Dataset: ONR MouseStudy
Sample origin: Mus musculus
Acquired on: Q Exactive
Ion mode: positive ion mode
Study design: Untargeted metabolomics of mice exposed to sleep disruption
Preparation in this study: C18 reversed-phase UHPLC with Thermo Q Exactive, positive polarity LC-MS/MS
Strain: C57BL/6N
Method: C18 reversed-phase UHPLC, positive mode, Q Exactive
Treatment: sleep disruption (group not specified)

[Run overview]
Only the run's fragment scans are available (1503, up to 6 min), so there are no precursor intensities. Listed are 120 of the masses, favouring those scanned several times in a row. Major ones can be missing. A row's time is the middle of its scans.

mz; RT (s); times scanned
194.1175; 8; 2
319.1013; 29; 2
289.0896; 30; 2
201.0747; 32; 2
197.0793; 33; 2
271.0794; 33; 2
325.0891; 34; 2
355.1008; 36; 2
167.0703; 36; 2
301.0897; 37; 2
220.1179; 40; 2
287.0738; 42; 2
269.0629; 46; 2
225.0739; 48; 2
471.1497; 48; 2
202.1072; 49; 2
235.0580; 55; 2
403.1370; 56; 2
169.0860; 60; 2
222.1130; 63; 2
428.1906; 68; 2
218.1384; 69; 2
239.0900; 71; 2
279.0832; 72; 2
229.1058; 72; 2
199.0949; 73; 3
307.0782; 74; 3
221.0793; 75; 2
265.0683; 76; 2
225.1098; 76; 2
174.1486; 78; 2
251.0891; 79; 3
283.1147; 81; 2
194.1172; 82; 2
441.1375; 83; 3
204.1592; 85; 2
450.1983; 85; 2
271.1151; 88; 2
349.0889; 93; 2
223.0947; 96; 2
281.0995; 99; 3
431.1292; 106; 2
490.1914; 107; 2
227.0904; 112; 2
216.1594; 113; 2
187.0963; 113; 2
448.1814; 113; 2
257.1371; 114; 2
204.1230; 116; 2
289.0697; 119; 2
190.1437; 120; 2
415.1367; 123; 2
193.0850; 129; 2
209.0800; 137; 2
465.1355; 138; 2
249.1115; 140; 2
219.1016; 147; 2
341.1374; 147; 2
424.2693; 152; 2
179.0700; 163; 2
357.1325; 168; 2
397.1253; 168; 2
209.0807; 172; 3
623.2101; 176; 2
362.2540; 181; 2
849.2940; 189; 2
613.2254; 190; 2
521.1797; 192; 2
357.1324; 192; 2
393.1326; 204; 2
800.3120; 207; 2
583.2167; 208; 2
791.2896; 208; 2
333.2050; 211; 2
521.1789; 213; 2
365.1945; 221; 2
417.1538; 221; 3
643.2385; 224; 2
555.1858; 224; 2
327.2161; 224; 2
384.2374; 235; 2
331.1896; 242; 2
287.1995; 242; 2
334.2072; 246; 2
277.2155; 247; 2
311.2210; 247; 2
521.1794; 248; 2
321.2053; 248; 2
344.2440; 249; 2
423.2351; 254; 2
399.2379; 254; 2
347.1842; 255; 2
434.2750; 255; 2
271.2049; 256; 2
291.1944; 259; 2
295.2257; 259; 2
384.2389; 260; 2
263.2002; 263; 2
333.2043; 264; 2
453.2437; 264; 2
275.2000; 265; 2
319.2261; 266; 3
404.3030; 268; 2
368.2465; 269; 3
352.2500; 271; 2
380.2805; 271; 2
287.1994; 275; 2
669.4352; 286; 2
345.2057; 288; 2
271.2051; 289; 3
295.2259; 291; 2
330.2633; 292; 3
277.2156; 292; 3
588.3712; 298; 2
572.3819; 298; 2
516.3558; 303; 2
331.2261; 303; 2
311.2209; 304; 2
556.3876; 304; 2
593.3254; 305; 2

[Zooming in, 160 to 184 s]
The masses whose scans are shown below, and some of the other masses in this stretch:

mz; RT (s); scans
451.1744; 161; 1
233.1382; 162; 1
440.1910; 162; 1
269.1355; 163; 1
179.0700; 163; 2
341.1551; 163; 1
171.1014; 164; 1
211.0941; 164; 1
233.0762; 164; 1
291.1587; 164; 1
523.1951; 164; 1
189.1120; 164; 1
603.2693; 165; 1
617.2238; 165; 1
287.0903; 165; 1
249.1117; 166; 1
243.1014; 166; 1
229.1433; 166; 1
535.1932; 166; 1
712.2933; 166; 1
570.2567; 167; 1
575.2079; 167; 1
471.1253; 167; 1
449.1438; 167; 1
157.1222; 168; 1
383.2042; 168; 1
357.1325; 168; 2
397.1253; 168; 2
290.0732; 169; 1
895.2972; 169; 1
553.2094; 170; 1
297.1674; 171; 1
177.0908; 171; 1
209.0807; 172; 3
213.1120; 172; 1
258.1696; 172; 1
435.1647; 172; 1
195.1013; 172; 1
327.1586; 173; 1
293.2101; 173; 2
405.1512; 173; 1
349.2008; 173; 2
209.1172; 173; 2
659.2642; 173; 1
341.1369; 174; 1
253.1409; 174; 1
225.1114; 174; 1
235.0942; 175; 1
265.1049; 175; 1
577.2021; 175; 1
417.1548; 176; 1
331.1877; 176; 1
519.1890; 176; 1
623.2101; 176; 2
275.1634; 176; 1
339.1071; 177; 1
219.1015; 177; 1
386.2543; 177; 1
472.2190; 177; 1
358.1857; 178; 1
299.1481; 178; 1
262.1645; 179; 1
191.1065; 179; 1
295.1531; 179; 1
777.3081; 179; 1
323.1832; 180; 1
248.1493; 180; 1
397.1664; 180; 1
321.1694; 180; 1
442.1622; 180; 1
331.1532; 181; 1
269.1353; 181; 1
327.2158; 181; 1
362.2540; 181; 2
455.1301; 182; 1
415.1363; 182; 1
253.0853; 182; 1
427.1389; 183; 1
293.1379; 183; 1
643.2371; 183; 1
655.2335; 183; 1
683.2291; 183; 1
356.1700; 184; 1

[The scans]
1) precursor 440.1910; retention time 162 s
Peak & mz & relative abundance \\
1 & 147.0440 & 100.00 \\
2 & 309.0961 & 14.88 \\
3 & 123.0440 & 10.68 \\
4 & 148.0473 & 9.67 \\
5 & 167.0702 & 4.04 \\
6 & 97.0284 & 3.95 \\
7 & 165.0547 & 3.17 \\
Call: Ion formula probably C21H30NO9+.
Assigned peaks:
- 123.0440 C7H7O2+
- 147.0440 C9H7O2+
- 167.0702 C9H11O3+
- 309.0961 C15H17O7+

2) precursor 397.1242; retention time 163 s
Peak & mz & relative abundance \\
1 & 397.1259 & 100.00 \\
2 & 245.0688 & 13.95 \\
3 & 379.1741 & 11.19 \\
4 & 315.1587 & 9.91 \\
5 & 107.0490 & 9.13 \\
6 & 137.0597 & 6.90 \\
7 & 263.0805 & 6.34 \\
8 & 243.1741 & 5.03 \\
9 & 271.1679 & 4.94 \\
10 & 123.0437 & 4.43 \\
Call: C20H22NaO7+; most likely C20H22O7 as [M+Na]+. No structure assigned.

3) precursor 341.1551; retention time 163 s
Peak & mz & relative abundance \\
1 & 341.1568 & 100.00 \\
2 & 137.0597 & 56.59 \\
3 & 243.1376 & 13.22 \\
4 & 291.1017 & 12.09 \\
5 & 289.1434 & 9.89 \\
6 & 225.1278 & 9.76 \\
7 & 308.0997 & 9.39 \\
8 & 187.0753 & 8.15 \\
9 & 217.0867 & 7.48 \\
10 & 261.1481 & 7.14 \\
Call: Ion formula probably C15H26NaO7+. This spectrum alone may not be enough to confirm it.
Assigned peaks:
- 137.0597 C8H9O2+
- 187.0753 C12H11O2+
- 217.0867 C13H13O3+
- 341.1568 precursor

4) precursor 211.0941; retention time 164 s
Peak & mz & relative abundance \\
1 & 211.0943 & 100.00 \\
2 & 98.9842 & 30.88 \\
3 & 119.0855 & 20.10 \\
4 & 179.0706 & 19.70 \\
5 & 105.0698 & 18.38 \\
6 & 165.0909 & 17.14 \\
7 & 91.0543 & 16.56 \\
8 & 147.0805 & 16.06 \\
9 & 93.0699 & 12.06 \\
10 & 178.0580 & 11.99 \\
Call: C9H16NaO4+; most likely C9H16O4 as [M+Na]+. No structure assigned.
Assigned peaks:
- 91.0543 C7H7+
- 93.0699 C7H9+
- 105.0698 C8H9+
- 119.0855 C9H11+
- 211.0943 precursor

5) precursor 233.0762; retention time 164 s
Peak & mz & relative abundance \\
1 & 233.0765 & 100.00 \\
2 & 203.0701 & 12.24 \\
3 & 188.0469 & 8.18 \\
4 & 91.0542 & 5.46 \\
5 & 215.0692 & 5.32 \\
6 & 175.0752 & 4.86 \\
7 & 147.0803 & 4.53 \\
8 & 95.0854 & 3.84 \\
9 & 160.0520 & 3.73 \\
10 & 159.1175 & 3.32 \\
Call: Elutes with scan 4, and the two masses fit one molecule, C9H16O4, as [M+Na]+ there and [M+2Na-H]+ here. From this scan alone: Ion formula probably C11H14NaO4+. This spectrum alone may not be enough to confirm it.
Assigned peaks:
- 91.0542 C7H7+
- 95.0854 C7H11+
- 147.0803 C10H11O+
- 160.0520 C10H8O2+•
- 175.0752 C11H11O2+
- 215.0692 C11H12NaO3+
- 233.0765 precursor

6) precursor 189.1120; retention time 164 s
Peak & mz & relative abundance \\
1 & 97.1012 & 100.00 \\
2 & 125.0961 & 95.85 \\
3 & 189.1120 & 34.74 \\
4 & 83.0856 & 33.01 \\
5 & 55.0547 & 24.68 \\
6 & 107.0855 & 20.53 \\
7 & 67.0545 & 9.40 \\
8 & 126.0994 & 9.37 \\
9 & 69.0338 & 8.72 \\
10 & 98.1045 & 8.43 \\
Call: Appears at about the same time as scan 4, and together they fit one molecule, C9H16O4, as [M+Na]+ there and [M+H]+ here. Level 2: Azelaic acid | C9H16O4 | [M+H]+ | O=C(O)CCCCCCCC(=O)O Lipid shorthand: FA 9:1;O2. A positional isomer or stereoisomer could give the same spectrum. Compound class: Fatty Acyls.
Assigned peaks:
- 55.0547 C4H7+
- 67.0545 C5H7+
- 69.0338 C4H5O+
- 83.0856 C6H11+
- 97.1012 C7H13+
- 107.0855 C8H11+
- 125.0961 C8H13O+
- 189.1120 precursor

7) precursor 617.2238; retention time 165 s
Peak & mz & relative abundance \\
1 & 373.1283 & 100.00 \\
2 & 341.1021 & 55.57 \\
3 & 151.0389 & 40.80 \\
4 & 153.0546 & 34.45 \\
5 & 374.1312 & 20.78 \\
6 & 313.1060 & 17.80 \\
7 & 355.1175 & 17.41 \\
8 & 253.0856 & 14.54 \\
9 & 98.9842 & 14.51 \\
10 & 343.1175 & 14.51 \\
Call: C31H37O13+; most likely C31H36O13 as [M+H]+. No structure assigned.
Assigned peaks:
- 151.0389 C8H7O3+
- 153.0546 C8H9O3+
- 253.0856 C16H13O3+
- 313.1060 C18H17O5+
- 341.1021 C19H17O6+
- 343.1175 C19H19O6+
- 355.1175 C20H19O6+
- 373.1283 C20H21O7+

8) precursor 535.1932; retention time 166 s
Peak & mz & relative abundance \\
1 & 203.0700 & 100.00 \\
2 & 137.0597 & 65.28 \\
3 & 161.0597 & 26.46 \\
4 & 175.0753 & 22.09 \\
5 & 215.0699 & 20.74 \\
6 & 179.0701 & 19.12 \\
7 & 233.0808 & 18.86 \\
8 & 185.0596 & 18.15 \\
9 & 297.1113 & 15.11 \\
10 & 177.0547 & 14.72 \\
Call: Ion formula probably C30H31O9+.
Candidates for C30H30O9 [M+H]+, with the chance of each:
- COc1cc(C2Oc3c(OC)cc(C4Oc5c(OC)cc(C=CC=O)cc5C4CO)cc3C2CO)ccc1O (20%)
- other (80%)
Assigned peaks:
- 137.0597 C8H9O2+
- 161.0597 C10H9O2+
- 175.0753 C11H11O2+
- 177.0547 C10H9O3+
- 179.0701 C10H11O3+
- 185.0596 C12H9O2+
- 203.0700 C12H11O3+
- 215.0699 C13H11O3+
- 233.0808 C13H13O4+
- 297.1113 C18H17O4+

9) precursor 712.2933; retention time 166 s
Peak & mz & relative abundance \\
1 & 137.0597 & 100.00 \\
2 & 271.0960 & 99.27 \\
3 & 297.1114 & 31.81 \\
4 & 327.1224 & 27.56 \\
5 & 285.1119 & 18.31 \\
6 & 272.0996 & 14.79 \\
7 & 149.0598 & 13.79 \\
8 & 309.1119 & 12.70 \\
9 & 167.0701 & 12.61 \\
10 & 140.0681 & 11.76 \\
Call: C37H46NO13+; most likely C37H42O13 as [M+NH4]+. No structure assigned.
Assigned peaks:
- 137.0597 C8H9O2+
- 149.0598 C9H9O2+
- 167.0701 C9H11O3+
- 271.0960 C16H15O4+
- 285.1119 C17H17O4+
- 297.1114 C18H17O4+
- 309.1119 C19H17O4+
- 327.1224 C19H19O5+

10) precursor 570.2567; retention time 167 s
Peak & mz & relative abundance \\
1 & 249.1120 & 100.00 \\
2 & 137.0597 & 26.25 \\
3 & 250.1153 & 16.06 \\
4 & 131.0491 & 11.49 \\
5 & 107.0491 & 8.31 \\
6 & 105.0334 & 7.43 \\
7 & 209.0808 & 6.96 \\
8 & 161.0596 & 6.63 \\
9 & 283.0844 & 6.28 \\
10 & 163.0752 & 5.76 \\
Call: Ion formula probably C27H40NO12+. Class: Lignan glycosides.
Candidates for C27H36O12 [M+NH4]+, with the chance of each:
- Lyoniside, COc1cc(C2c3c(cc(OC)c(O)c3OC)CC(CO)C2COC2OCC(O)C(O)C2O)cc(OC)c1O (12%)
- other (88%)
Assigned peaks:
- 105.0334 C7H5O+
- 107.0491 C7H7O+
- 131.0491 C9H7O+
- 137.0597 C8H9O2+
- 161.0596 C10H9O2+
- 163.0752 C10H11O2+
- 209.0808 C11H13O4+
- 249.1120 C14H17O4+

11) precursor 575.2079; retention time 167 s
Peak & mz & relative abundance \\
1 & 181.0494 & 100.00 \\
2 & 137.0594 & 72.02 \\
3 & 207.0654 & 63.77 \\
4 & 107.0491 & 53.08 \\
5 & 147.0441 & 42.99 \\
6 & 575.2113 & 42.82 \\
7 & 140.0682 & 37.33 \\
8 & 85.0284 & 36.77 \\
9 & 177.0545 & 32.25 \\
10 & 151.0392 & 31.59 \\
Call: Ion formula probably C27H36NaO12+. This spectrum alone may not be enough to confirm it.
Assigned peaks:
- 85.0284 C4H5O2+
- 107.0491 C7H7O+
- 137.0594 C8H9O2+
- 147.0441 C9H7O2+
- 151.0392 C8H7O3+
- 177.0545 C10H9O3+
- 181.0494 C9H9O4+
- 207.0654 C11H11O4+
- 575.2113 precursor

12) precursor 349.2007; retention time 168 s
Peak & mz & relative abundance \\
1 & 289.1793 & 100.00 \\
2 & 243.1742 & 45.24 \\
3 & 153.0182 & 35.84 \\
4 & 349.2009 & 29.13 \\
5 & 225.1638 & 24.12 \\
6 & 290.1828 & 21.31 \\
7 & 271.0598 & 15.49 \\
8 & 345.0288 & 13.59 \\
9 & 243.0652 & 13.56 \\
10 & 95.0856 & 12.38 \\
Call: C20H29O5+; most likely C20H28O5 as [M+H]+. No structure assigned.
Assigned peaks:
- 95.0856 C7H11+
- 153.0182 C7H5O4+
- 225.1638 C17H21+
- 243.1742 C17H23O+
- 289.1793 C18H25O3+
- 349.2009 precursor

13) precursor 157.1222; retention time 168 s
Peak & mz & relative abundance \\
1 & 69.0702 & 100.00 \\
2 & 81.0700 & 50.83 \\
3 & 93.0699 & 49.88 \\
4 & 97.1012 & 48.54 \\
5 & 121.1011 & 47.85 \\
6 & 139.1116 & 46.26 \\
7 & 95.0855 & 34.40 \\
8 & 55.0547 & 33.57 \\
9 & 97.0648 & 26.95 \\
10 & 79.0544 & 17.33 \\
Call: Tentatively Delta-nonalactone, CCCCC1CCCC(=O)O1 or a related isomer (C9H16O2, [M+H]+). Class: Lactones.
Candidates for C9H16O2 [M+H]+, with the chance of each:
- Delta-nonalactone, CCCCC1CCCC(=O)O1 (19%)
- -Nonanolactone, CCCCCC1CCC(=O)O1 (14%)
- 3-Methyl-4-octanolide, CCCCC1OC(=O)CC1C (5%)
- 4-Hydroxynonenal, CCCCCC(O)C=CC=O (3%)
- other (59%)
Assigned peaks:
- 55.0547 C4H7+
- 69.0702 C5H9+
- 79.0544 C6H7+
- 81.0700 C6H9+
- 93.0699 C7H9+
- 95.0855 C7H11+
- 97.0648 C6H9O+
- 97.1012 C7H13+
- 121.1011 C9H13+
- 139.1116 C9H15O+

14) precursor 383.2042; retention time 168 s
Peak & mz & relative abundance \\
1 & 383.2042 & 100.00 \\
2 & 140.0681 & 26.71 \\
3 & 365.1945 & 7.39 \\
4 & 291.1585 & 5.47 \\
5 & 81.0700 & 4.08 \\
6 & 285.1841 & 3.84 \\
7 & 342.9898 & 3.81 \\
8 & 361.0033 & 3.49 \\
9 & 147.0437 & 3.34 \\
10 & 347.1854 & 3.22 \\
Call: Ion formula probably C20H31O7+. This ion alone may not settle the call.
Assigned peaks:
- 81.0700 C6H9+
- 147.0437 C9H7O2+
- 285.1841 C19H25O2+
- 291.1585 C17H23O4+
- 347.1854 C20H27O5+
- 365.1945 C20H29O6+
- 383.2042 precursor

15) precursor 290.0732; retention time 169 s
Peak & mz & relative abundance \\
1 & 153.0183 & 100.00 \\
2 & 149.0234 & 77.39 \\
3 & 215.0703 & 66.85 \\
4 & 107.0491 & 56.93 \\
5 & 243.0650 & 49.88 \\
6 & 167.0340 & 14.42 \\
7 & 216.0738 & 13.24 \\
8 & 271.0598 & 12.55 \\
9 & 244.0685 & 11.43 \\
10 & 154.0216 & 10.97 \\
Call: Likely calcium adduct ion: CaC10H20NO4S+.

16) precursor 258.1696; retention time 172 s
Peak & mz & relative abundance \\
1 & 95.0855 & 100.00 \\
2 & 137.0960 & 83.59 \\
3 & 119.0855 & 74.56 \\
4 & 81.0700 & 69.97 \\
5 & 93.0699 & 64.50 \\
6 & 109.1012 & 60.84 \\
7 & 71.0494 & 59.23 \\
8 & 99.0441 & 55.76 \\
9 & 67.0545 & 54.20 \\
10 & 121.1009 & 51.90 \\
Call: C13H24NO4+; most likely C13H20O4 as [M+NH4]+. No structure assigned.
Assigned peaks:
- 67.0545 C5H7+
- 71.0494 C4H7O+
- 81.0700 C6H9+
- 93.0699 C7H9+
- 95.0855 C7H11+
- 99.0441 C5H7O2+
- 109.1012 C8H13+
- 119.0855 C9H11+
- 121.1009 C9H13+
- 137.0960 C9H13O+

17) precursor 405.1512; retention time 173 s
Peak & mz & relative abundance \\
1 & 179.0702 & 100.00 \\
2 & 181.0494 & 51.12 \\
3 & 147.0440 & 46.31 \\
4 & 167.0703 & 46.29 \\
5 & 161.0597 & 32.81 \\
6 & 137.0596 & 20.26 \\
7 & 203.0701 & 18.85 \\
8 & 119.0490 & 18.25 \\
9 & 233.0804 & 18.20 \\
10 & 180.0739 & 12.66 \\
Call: C21H25O8+; most likely C21H24O8 as [M+H]+. No structure assigned.
Candidates for C21H24O8 [M+H]+, with the chance of each:
- COc1cc(C=CCO)ccc1OC(CO)C(=O)c1cc(OC)c(O)c(OC)c1 (in silico) (10%)
- Nitidanin, COc1cc(C2Oc3cc(C=CCO)cc(OC)c3OC2CO)cc(OC)c1O (7%)
- COc1cc(O)cc(C2OCC3(O)C(c4cc(OC)c(O)c(OC)c4)OCC23)c1 (5%)
- other (78%)
Assigned peaks:
- 119.0490 C8H7O+
- 137.0596 C8H9O2+
- 147.0440 C9H7O2+
- 161.0597 C10H9O2+
- 167.0703 C9H11O3+
- 179.0702 C10H11O3+
- 181.0494 C9H9O4+
- 203.0701 C12H11O3+
- 233.0804 C13H13O4+

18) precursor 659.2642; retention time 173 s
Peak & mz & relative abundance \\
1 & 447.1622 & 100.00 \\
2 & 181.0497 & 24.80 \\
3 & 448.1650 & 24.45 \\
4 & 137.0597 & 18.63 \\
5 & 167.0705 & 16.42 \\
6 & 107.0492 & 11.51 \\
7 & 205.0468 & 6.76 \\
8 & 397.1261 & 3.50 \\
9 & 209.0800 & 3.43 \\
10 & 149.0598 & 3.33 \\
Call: Formula candidates: C29H43N2O15+, score 0.08. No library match.

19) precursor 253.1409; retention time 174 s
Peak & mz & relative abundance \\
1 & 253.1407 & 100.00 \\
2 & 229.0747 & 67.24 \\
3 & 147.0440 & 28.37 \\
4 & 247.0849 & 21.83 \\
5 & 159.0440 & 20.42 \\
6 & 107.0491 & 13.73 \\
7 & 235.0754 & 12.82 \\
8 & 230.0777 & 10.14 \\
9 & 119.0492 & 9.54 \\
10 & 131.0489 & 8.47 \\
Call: Formula: undetermined. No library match.

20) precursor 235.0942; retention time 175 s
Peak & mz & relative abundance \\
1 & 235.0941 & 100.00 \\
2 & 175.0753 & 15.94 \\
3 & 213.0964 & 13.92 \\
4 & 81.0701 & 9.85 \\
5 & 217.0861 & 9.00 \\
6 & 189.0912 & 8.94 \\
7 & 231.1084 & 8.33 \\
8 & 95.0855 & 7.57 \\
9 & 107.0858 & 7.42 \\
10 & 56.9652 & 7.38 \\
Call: C11H16NaO4+; most likely C11H16O4 as [M+Na]+. No structure assigned. This ion alone may not settle the call.
Assigned peaks:
- 81.0701 C6H9+
- 95.0855 C7H11+
- 107.0858 C8H11+
- 175.0753 C11H11O2+
- 235.0941 precursor

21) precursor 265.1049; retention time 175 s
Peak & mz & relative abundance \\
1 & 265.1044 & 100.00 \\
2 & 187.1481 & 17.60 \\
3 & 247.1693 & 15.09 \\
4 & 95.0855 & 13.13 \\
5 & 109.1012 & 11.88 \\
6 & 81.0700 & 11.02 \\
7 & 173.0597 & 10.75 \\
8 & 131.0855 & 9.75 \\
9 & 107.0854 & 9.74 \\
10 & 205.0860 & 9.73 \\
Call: By mass alone: 109.1012 C8H13+, 107.0854 C8H11+, 95.0855 C7H11+, 81.0700 C6H9+. Formula: undetermined. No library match.

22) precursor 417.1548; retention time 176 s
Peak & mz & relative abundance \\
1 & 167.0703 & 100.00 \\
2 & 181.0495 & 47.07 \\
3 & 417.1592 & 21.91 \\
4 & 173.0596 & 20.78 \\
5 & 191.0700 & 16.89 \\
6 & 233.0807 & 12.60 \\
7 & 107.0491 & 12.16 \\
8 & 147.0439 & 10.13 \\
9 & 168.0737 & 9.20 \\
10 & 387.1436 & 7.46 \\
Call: Tentatively Ciwujiatone, COc1cc(C(=O)C2COC(c3cc(OC)c(O)c(OC)c3)C2CO)cc(OC)c1O (C22H26O9, [M+H-H2O]+). Class: Furanoid lignans.
Candidates for C22H26O9 [M+H-H2O]+, with the chance of each:
- Ciwujiatone, COc1cc(C(=O)C2COC(c3cc(OC)c(O)c(OC)c3)C2CO)cc(OC)c1O (55%)
- COc1cc(C2OCC3C2COC3(O)c2cc(OC)c(O)c(OC)c2)cc(OC)c1O (in silico) (3%)
- other (42%)
Assigned peaks:
- 107.0491 C7H7O+
- 147.0439 C9H7O2+
- 167.0703 C9H11O3+
- 173.0596 C11H9O2+
- 181.0495 C9H9O4+
- 191.0700 C11H11O3+
- 233.0807 C13H13O4+
- 387.1436 C21H23O7+
- 417.1592 precursor

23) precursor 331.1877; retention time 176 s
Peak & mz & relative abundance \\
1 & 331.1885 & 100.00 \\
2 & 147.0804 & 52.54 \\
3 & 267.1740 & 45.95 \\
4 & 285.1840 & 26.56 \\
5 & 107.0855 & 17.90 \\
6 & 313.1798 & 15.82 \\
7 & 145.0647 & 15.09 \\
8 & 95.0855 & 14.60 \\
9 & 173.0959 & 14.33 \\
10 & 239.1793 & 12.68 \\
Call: C20H27O4+; most likely C20H26O4 as [M+H]+. No structure assigned.
Assigned peaks:
- 95.0855 C7H11+
- 107.0855 C8H11+
- 145.0647 C10H9O+
- 147.0804 C10H11O+
- 173.0959 C12H13O+
- 239.1793 C18H23+
- 267.1740 C19H23O+
- 285.1840 C19H25O2+
- 313.1798 C20H25O3+
- 331.1885 precursor

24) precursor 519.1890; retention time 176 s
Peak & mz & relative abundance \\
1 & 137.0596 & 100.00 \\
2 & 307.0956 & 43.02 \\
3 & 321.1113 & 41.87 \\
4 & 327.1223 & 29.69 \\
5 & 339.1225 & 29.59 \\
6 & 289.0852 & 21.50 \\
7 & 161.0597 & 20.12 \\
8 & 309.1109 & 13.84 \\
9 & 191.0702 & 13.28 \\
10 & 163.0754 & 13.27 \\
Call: The ion is C26H31O11+.
Assigned peaks:
- 137.0596 C8H9O2+
- 161.0597 C10H9O2+
- 163.0754 C10H11O2+
- 191.0702 C11H11O3+
- 307.0956 C19H15O4+
- 309.1109 C19H17O4+
- 321.1113 C20H17O4+
- 327.1223 C19H19O5+
- 339.1225 C20H19O5+

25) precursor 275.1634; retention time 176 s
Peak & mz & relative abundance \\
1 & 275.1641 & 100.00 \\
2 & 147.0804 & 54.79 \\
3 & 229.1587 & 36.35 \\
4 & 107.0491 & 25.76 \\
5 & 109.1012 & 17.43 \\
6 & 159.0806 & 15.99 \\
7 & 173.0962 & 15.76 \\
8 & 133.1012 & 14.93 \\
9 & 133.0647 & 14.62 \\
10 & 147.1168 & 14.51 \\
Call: The ion is C17H23O3+.
Assigned peaks:
- 107.0491 C7H7O+
- 109.1012 C8H13+
- 133.0647 C9H9O+
- 133.1012 C10H13+
- 147.0804 C10H11O+
- 147.1168 C11H15+
- 159.0806 C11H11O+
- 173.0962 C12H13O+
- 229.1587 C16H21O+
- 275.1641 precursor

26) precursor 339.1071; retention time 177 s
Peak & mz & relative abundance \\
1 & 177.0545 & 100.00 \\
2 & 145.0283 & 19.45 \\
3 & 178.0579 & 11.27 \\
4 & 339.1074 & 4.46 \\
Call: Tentatively HY-N2723, COc1cc(C=CC(=O)OCC2OC(O)C(O)C(O)C2O)ccc1O or a related isomer (C16H20O9, [M+H-H2O]+). Class: Cinnamic acids and derivatives.
Candidates for C16H20O9 [M+H-H2O]+, with the chance of each:
- HY-N2723, COc1cc(C=CC(=O)OCC2OC(O)C(O)C(O)C2O)ccc1O (19%)
- Feruloyl Hexoside, COc1cc(C=CC(=O)OC2OC(CO)C(O)C(O)C2O)ccc1O (14%)
- other (67%)
Assigned peaks:
- 145.0283 C9H5O2+
- 177.0545 C10H9O3+
- 339.1074 precursor

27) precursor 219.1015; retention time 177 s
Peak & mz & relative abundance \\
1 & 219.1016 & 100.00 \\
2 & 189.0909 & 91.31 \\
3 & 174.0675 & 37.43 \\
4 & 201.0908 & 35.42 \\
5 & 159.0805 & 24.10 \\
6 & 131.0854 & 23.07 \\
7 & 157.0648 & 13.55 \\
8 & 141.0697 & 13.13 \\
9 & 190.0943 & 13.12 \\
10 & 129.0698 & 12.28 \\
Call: The ion is C13H15O3+.
Assigned peaks:
- 129.0698 C10H9+
- 131.0854 C10H11+
- 141.0697 C11H9+
- 157.0648 C11H9O+
- 159.0805 C11H11O+
- 174.0675 C11H10O2+•
- 189.0909 C12H13O2+
- 201.0908 C13H13O2+
- 219.1016 precursor

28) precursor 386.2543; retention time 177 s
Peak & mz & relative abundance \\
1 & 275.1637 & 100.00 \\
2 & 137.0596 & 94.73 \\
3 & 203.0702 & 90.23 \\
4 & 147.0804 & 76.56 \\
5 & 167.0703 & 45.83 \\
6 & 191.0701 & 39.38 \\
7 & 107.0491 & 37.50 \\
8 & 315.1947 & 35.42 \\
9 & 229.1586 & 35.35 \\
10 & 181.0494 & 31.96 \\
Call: C20H36NO6+; most likely C20H32O6 as [M+NH4]+. No structure assigned.
Assigned peaks:
- 107.0491 C7H7O+
- 137.0596 C8H9O2+
- 147.0804 C10H11O+
- 167.0703 C9H11O3+
- 181.0494 C9H9O4+
- 191.0701 C11H11O3+
- 203.0702 C12H11O3+
- 275.1637 C17H23O3+
- 315.1947 C20H27O3+

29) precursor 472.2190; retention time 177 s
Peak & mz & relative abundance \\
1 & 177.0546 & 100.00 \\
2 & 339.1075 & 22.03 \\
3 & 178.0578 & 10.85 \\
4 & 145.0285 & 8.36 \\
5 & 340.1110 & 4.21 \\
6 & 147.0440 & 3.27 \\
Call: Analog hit: Grandidentoside | O=C(C=Cc1ccc(O)c(O)c1)OC1C(OC2CCCCC2O)OC(CO)C(O)C1O | [M+NH4]+ | delta +14.0157 | +CH2. (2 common, 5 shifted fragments) So [M+NH4]+ of C22H30O10. Most simply one more CH2 (methylated form or homolog), position undetermined. The link is tentative.
Assigned peaks:
- 145.0285 C9H5O2+
- 177.0546 C10H9O3+
- 339.1075 C16H19O8+

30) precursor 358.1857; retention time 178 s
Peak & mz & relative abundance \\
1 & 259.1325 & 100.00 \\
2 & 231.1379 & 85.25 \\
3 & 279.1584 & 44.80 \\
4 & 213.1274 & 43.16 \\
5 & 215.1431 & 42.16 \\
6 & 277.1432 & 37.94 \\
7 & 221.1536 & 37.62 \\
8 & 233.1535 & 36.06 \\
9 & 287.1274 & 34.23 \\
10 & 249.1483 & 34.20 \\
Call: C17H28NO7+; most likely C17H24O7 as [M+NH4]+. No structure assigned.
Assigned peaks:
- 213.1274 C15H17O+
- 215.1431 C15H19O+
- 221.1536 C14H21O2+
- 231.1379 C15H19O2+
- 233.1535 C15H21O2+
- 249.1483 C15H21O3+
- 259.1325 C16H19O3+
- 277.1432 C16H21O4+
- 279.1584 C16H23O4+
- 287.1274 C17H19O4+

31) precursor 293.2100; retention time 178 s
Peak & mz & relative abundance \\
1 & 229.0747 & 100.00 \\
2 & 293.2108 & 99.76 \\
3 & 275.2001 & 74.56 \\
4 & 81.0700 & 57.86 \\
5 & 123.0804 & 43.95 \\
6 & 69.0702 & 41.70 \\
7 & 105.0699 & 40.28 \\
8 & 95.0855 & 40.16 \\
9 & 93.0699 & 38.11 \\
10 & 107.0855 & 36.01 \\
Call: The ion is C18H29O3+. Class: Fatty Acyls.
Assigned peaks:
- 69.0702 C5H9+
- 81.0700 C6H9+
- 93.0699 C7H9+
- 95.0855 C7H11+
- 105.0699 C8H9+
- 107.0855 C8H11+
- 123.0804 C8H11O+
- 275.2001 C18H27O2+
- 293.2108 precursor

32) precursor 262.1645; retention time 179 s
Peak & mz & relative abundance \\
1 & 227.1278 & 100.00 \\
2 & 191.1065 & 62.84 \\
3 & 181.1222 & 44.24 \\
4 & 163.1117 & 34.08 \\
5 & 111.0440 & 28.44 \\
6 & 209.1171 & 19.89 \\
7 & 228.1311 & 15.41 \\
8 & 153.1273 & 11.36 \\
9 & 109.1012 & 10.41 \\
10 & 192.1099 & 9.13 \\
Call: C12H24NO5+; most likely C12H20O5 as [M+NH4]+. No structure assigned.
Assigned peaks:
- 109.1012 C8H13+
- 111.0440 C6H7O2+
- 153.1273 C10H17O+
- 163.1117 C11H15O+
- 181.1222 C11H17O2+
- 191.1065 C12H15O2+
- 209.1171 C12H17O3+
- 227.1278 C12H19O4+

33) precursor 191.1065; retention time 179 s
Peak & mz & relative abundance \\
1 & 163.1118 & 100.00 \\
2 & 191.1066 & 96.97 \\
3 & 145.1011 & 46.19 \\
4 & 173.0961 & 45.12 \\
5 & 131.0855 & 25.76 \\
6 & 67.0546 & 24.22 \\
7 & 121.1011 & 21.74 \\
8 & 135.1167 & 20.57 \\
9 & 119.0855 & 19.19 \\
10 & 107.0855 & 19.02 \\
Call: The ion is C12H15O2+. Possibly formed in the source.
Assigned peaks:
- 67.0546 C5H7+
- 107.0855 C8H11+
- 119.0855 C9H11+
- 121.1011 C9H13+
- 131.0855 C10H11+
- 135.1167 C10H15+
- 145.1011 C11H13+
- 163.1118 C11H15O+
- 173.0961 C12H13O+
- 191.1066 precursor

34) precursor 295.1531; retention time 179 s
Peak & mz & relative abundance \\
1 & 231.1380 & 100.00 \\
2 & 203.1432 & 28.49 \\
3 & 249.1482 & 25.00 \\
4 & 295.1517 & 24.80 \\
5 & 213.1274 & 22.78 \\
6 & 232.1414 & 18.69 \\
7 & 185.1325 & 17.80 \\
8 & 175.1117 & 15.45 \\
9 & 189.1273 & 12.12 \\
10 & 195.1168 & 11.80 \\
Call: Level 4: C16H23O5+.
Assigned peaks:
- 175.1117 C12H15O+
- 185.1325 C14H17+
- 189.1273 C13H17O+
- 195.1168 C15H15+
- 203.1432 C14H19O+
- 213.1274 C15H17O+
- 231.1380 C15H19O2+
- 249.1482 C15H21O3+
- 295.1517 precursor

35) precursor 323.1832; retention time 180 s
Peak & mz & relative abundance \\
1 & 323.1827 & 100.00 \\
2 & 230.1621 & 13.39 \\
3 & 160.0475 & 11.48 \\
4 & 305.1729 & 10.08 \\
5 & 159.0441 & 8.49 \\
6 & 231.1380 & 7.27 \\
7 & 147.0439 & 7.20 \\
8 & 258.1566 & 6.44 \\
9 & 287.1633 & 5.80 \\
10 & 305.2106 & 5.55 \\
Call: C18H27O5+; most likely C18H26O5 as [M+H]+. No structure assigned. A better scan would help confirm this.
Assigned peaks:
- 147.0439 C9H7O2+
- 159.0441 C10H7O2+
- 231.1380 C15H19O2+
- 287.1633 C18H23O3+
- 305.1729 C18H25O4+
- 323.1827 precursor

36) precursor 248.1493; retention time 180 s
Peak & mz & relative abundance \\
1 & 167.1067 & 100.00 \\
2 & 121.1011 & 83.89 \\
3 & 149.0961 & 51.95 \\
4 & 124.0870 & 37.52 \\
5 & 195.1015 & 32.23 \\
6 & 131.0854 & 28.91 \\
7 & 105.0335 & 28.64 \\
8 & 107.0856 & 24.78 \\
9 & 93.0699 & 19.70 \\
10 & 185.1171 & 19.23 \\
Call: C11H22NO5+; most likely C11H18O5 as [M+NH4]+. No structure assigned.
Assigned peaks:
- 93.0699 C7H9+
- 105.0335 C7H5O+
- 107.0856 C8H11+
- 121.1011 C9H13+
- 131.0854 C10H11+
- 149.0961 C10H13O+
- 167.1067 C10H15O2+
- 185.1171 C10H17O3+
- 195.1015 C11H15O3+

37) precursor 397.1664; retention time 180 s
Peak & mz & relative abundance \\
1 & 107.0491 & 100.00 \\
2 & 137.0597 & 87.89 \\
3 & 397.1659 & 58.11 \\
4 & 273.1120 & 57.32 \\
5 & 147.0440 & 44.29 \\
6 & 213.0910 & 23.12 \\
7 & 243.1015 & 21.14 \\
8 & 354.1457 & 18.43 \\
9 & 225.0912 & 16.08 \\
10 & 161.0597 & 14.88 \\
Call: C23H25O6+; most likely C23H24O6 as [M+H]+. No structure assigned.
Assigned peaks:
- 107.0491 C7H7O+
- 137.0597 C8H9O2+
- 147.0440 C9H7O2+
- 161.0597 C10H9O2+
- 213.0910 C14H13O2+
- 225.0912 C15H13O2+
- 243.1015 C15H15O3+
- 273.1120 C16H17O4+
- 354.1457 C21H22O5+•
- 397.1659 precursor

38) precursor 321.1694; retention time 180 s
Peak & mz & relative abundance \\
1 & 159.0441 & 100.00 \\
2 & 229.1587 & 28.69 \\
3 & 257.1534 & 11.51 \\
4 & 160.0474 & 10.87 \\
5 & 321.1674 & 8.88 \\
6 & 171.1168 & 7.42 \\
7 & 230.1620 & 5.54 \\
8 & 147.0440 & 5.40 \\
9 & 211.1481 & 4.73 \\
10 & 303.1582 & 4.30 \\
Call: C18H25O5+; most likely C18H24O5 as [M+H]+. No structure assigned.
Assigned peaks:
- 147.0440 C9H7O2+
- 159.0441 C10H7O2+
- 171.1168 C13H15+
- 211.1481 C16H19+
- 229.1587 C16H21O+
- 257.1534 C17H21O2+
- 303.1582 C18H23O4+
- 321.1674 precursor

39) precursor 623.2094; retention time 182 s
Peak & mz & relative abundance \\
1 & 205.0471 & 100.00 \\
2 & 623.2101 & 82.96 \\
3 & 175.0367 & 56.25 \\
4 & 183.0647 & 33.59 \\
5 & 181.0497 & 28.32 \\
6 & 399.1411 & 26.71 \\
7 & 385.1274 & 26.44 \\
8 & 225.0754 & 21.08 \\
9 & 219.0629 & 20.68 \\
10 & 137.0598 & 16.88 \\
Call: C31H36NaO12+; most likely C31H36O12 as [M+Na]+. No structure assigned.
Assigned peaks:
- 137.0598 C8H9O2+
- 175.0367 C8H8NaO3+
- 181.0497 C9H9O4+
- 183.0647 C9H11O4+
- 205.0471 C9H10NaO4+
- 219.0629 C10H12NaO4+
- 225.0754 C11H13O5+
- 623.2101 precursor

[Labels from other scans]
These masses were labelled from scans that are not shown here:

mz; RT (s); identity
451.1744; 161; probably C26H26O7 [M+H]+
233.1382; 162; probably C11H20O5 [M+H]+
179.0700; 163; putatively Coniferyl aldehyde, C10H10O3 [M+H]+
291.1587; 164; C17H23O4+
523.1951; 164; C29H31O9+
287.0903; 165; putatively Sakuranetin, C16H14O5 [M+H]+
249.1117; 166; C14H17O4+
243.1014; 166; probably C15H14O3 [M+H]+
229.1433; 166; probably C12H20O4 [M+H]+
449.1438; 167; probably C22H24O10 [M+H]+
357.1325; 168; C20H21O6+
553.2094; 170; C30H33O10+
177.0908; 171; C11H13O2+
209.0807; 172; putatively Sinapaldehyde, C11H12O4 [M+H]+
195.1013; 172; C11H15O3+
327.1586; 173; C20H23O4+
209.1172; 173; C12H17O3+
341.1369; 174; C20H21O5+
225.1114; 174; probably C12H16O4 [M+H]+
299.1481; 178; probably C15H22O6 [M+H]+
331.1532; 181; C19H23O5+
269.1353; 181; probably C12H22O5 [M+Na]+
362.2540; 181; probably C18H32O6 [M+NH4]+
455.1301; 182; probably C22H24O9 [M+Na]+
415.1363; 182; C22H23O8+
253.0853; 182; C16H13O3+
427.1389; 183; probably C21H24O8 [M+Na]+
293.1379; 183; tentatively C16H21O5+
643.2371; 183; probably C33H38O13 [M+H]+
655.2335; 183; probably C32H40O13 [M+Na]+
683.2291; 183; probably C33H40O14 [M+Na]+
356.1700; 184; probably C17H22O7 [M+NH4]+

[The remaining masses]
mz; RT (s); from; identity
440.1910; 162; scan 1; tentatively C21H30NO9+
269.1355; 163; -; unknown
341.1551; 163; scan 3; tentatively C15H26NaO7+
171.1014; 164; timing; probably [M+H-H2O]+ of the molecule that gives 189.1120 (putatively Azelaic acid)
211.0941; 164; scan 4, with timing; probably [M+Na]+ of the molecule that gives 189.1120 (putatively Azelaic acid)
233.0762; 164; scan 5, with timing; tentatively C11H14NaO4+, though it may just be [M+2Na-H]+ of the molecule that gives 189.1120 (putatively Azelaic acid)
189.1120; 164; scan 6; putatively Azelaic acid, C9H16O4 [M+H]+
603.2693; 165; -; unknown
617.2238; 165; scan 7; probably C31H36O13 [M+H]+
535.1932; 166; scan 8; tentatively C30H31O9+
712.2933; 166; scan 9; probably C37H42O13 [M+NH4]+
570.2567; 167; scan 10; tentatively C27H40NO12+
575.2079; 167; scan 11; tentatively C27H36NaO12+
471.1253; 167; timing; probably [M+Na]+ of the molecule that gives 449.1438 (C22H24O10)
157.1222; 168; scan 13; tentatively Delta-nonalactone or an isomer, C9H16O2 [M+H]+
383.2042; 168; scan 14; tentatively C20H31O7+
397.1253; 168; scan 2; probably C20H22O7 [M+Na]+
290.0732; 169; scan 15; probably a calcium adduct ion
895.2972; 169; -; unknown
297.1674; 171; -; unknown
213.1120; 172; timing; probably [M+H]+ of the molecule that gives 235.0942 (C11H16O4)
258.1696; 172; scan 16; probably C13H20O4 [M+NH4]+
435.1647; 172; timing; probably [M+H]+ of the molecule that gives 417.1548 (tentatively Ciwujiatone)
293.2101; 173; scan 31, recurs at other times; C18H29O3+ (perhaps background, or a peak's tail)
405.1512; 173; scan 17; probably C21H24O8 [M+H]+
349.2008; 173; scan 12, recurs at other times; probably C20H28O5 [M+H]+ (perhaps background, or a peak's tail)
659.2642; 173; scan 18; unknown
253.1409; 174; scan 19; unknown
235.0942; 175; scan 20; probably C11H16O4 [M+Na]+
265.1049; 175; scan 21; unknown
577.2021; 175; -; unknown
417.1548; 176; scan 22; tentatively Ciwujiatone, C22H26O9 [M+H-H2O]+
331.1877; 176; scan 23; probably C20H26O4 [M+H]+
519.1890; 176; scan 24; C26H31O11+
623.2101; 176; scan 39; probably C31H36O12 [M+Na]+
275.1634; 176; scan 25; C17H23O3+
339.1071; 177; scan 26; tentatively HY-N2723 or an isomer, C16H20O9 [M+H-H2O]+
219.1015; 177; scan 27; C13H15O3+
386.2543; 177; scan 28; probably C20H32O6 [M+NH4]+
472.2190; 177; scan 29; probably C22H30O10 [M+NH4]+
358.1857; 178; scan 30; probably C17H24O7 [M+NH4]+
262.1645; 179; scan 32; probably C12H20O5 [M+NH4]+
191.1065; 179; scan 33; C12H15O2+
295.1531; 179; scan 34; C16H23O5+
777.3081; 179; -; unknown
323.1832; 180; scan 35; probably C18H26O5 [M+H]+
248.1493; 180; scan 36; probably C11H18O5 [M+NH4]+
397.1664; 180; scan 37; probably C23H24O6 [M+H]+
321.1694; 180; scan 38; probably C18H24O5 [M+H]+
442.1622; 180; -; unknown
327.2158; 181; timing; probably [M+H-H2O]+ of the molecule that gives 362.2540 (C18H32O6)

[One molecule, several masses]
- At 164 s, 3 masses probably come from one molecule, putatively Azelaic acid (C9H16O4): 189.1120 [M+H]+, 211.0941 [M+Na]+ and 171.1014 [M+H-H2O]+.
- At 167 s, 2 masses probably come from one molecule, C22H24O10: 449.1438 [M+H]+ and 471.1253 [M+Na]+.
- At 175 s, 2 masses probably come from one molecule, C11H16O4: 235.0942 [M+Na]+ and 213.1120 [M+H]+.
- At 176 s, 2 masses probably come from one molecule, tentatively Ciwujiatone (C22H26O9): 417.1548 [M+H-H2O]+ and 435.1647 [M+H]+.
- At 181 s, 2 masses probably come from one molecule, C18H32O6: 362.2540 [M+NH4]+ and 327.2158 [M+H-H2O]+.